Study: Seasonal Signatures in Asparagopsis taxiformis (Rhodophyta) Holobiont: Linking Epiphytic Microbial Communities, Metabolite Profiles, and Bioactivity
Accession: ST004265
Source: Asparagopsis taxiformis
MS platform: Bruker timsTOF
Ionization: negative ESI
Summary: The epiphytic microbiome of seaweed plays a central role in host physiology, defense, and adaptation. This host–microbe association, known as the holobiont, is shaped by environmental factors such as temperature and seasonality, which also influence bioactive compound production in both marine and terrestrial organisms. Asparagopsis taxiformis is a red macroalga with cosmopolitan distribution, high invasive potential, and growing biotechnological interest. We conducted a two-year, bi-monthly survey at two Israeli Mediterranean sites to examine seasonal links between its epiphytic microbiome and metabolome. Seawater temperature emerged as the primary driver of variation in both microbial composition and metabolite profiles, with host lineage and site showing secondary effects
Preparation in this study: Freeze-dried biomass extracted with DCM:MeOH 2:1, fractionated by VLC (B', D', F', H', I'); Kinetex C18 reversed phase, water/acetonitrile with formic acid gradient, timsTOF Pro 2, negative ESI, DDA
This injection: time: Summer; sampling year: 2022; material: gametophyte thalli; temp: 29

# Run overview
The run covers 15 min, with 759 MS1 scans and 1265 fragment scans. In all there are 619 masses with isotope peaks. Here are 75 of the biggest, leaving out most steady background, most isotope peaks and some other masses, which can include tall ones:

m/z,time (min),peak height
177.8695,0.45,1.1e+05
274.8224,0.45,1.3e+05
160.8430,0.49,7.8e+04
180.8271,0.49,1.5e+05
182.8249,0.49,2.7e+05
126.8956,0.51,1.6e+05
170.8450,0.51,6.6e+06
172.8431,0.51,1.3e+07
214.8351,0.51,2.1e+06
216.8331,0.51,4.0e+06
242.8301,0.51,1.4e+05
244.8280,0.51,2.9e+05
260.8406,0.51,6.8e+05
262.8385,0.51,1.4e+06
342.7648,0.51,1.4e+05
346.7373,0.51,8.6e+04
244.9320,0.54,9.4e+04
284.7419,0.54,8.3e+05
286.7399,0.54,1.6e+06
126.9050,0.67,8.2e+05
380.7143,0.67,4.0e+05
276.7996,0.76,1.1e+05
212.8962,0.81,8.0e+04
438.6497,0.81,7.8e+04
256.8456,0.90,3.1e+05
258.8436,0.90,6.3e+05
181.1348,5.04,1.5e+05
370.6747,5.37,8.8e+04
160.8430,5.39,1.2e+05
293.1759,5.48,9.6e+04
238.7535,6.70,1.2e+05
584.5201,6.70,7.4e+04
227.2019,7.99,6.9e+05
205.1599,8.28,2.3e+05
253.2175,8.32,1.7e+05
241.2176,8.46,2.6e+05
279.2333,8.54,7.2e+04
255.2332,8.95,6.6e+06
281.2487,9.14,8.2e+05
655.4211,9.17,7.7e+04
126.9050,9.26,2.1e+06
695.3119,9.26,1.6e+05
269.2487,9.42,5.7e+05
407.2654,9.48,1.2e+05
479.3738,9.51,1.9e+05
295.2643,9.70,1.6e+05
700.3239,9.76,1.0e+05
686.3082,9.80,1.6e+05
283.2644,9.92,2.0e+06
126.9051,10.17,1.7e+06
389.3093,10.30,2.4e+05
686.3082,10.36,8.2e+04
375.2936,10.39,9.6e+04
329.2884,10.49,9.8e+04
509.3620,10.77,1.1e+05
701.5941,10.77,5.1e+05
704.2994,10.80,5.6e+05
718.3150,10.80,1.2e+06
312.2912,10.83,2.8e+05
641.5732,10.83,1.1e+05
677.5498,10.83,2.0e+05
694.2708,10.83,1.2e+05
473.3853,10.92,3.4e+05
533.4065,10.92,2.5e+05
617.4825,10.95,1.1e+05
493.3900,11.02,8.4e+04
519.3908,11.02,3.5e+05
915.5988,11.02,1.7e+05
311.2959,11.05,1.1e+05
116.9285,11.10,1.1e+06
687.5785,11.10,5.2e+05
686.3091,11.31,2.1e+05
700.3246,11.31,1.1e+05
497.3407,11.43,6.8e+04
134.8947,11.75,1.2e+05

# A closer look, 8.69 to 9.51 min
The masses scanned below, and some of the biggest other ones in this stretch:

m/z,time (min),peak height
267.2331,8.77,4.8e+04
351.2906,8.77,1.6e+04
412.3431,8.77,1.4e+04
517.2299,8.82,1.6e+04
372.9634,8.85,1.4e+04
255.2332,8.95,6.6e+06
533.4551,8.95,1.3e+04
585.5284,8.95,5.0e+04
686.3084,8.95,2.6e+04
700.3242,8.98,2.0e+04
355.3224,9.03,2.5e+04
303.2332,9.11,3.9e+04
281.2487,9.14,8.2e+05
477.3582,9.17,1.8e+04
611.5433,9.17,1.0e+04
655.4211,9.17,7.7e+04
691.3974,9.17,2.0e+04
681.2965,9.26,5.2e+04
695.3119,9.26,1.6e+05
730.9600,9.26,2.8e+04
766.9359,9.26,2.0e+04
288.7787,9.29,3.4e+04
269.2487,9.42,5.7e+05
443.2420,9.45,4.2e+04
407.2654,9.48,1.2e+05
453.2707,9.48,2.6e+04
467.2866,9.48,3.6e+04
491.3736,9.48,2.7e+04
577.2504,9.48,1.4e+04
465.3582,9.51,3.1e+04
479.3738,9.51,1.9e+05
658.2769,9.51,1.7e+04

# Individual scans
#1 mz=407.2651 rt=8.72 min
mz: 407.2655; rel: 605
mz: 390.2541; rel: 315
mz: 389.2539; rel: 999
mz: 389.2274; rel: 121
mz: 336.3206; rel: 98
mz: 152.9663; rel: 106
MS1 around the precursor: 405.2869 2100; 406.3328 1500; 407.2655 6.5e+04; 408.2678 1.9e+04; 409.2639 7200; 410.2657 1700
Ion formula probably C20H39O8-. This scan alone may not settle the call.
Annotated peaks: 389.2539: C20H37O7- loss of H2O | 407.2655: precursor

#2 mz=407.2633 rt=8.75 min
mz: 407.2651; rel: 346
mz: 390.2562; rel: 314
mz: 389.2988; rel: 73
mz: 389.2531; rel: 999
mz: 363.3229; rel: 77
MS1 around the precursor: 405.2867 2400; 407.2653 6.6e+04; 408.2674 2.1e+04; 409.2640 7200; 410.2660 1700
Ion formula probably C20H39O8-. This scan alone may not settle the call.
Annotated peaks: 389.2531: C20H37O7- loss of H2O | 407.2651: precursor

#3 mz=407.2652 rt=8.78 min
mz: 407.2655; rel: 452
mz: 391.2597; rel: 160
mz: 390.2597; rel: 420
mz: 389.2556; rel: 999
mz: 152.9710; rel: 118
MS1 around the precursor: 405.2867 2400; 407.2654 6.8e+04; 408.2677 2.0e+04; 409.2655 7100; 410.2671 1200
Ion formula probably C20H39O8-. This scan alone may not settle the call.
Annotated peaks: 389.2556: C20H37O7- loss of H2O | 407.2655: precursor

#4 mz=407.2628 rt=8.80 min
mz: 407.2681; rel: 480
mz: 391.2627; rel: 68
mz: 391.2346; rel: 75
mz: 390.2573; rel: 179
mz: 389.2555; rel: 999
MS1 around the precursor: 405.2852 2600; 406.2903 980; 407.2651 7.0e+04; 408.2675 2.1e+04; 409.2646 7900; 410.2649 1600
Ion formula probably C24H39O3S-. This scan alone may not settle the call.

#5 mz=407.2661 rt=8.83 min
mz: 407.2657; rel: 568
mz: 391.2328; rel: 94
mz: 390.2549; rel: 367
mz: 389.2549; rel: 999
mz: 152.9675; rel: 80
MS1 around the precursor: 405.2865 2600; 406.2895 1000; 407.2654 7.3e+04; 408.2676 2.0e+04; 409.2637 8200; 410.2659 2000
Ion formula probably C20H39O8-. This scan alone may not settle the call.
Annotated peaks: 389.2549: C20H37O7- loss of H2O | 391.2328: C19H35O8- loss of CH4 | 407.2657: precursor

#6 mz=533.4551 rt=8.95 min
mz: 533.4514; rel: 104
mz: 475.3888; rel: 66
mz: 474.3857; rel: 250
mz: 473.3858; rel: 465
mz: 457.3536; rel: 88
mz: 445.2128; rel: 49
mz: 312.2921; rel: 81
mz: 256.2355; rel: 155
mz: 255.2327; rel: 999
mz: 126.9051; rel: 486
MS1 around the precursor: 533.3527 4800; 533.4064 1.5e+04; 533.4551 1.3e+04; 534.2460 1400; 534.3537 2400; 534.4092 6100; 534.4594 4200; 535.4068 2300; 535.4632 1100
The ion is C32H62NaO4-. Another ion of the same compound would help confirm this. Much of the strong signal is not assigned to this ion. The spectrum may be mixed.

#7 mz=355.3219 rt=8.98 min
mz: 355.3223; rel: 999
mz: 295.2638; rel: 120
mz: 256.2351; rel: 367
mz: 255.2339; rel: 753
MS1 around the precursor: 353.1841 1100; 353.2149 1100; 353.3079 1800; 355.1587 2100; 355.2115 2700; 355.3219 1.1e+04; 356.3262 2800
Ion C22H43O3-, likely [M-H]- of C22H44O3; structure open. Class: Fatty Acyls.
Annotated peaks: 255.2339: C16H31O2- loss of C6H12O | 295.2638: C19H35O2- loss of C3H8O | 355.3223: precursor

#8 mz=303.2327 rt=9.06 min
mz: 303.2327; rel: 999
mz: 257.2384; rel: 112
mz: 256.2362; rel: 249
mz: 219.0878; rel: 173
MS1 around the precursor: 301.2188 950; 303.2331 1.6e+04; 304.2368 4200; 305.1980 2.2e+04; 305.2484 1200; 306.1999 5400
Ion formula probably C20H31O2-. This scan alone may not settle the call.

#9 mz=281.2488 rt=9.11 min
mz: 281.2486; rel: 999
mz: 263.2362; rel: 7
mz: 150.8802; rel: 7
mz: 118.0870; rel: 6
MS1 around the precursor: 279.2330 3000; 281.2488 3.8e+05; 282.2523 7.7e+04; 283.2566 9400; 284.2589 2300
The ion is C18H33O2-. This scan alone may not settle the call.

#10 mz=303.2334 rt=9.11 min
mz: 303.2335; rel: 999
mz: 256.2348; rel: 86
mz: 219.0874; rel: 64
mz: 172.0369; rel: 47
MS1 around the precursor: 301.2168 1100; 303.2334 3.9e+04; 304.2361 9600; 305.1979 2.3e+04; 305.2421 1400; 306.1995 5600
Ion formula probably C20H31O2-.

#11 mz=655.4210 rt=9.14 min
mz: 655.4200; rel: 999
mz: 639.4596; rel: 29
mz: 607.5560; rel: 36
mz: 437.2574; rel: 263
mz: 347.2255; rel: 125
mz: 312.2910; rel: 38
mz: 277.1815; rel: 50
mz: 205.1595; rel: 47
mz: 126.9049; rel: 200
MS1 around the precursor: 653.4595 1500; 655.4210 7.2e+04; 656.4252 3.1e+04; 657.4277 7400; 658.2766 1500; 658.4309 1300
Ion formula probably C39H59O8-. This scan alone may not settle the call.

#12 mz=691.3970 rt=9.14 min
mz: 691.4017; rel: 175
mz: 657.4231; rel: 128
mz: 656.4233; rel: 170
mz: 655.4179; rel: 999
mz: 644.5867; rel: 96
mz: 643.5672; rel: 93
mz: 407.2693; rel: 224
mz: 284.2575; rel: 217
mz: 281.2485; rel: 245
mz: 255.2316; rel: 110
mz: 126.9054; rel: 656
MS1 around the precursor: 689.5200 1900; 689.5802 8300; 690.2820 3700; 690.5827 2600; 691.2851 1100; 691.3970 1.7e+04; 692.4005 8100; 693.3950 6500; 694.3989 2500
Ion formula probably C39H60ClO8-. Another ion of the same compound would help confirm this.

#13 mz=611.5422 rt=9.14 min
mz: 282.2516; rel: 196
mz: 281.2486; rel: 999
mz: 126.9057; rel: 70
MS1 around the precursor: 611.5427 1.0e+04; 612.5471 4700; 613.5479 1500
Candidate ion formulas, none certain: C41H71O3- 0.43. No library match.

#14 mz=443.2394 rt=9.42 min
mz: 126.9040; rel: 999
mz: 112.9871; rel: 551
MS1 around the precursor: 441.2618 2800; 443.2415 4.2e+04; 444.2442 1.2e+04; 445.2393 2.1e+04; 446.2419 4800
This mass peaks at the same time as that of scan 1, and the two masses fit one molecule, C20H40O8, as [M-H]- there and [M+Cl]- here. Going by this scan only: Ion formula probably C24H40ClO3S-. Another ion of the same compound would help confirm this. Much of the strong signal is not assigned to this ion.

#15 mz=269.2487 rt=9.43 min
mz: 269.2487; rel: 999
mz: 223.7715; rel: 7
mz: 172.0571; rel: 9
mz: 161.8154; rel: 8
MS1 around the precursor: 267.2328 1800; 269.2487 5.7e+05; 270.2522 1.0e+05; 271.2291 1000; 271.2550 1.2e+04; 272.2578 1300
The ion is C17H33O2-.

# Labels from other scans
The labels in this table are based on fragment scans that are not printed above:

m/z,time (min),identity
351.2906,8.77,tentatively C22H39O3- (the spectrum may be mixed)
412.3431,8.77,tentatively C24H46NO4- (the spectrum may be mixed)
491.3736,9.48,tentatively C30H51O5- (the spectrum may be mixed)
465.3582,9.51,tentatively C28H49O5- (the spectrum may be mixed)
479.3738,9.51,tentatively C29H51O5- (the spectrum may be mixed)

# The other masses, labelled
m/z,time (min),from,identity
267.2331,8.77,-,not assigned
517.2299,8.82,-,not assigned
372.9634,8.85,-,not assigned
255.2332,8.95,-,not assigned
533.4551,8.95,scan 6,probably C32H62NaO4- (the spectrum may be mixed)
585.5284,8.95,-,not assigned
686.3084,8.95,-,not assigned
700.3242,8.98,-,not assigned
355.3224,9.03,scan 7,probably C22H44O3 [M-H]-
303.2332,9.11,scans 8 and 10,tentatively C20H31O2-
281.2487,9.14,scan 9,probably C18H33O2-
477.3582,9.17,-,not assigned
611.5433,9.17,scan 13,not assigned
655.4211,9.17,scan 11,tentatively C39H59O8-
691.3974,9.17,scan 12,tentatively C39H60ClO8-
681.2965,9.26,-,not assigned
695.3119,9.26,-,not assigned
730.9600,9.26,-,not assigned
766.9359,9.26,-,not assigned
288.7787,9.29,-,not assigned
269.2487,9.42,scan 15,probably C17H33O2-
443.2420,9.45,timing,probably [M+Cl]- of the molecule that gives 407.2654 (tentatively C20H40O8)
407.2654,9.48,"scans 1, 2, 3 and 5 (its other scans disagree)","tentatively C20H39O8-, which with 453.2707 and 443.2420 fits [M-H]- of C20H40O8"
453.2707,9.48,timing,probably [M+HCOO]- of the molecule that gives 407.2654 (tentatively C20H40O8)
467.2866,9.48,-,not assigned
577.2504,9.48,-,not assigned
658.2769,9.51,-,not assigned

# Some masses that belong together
- At 9.48 min, 3 masses probably come from one molecule, C20H40O8: 407.2654 [M-H]-, 453.2707 [M+HCOO]- and 443.2420 [M+Cl]-.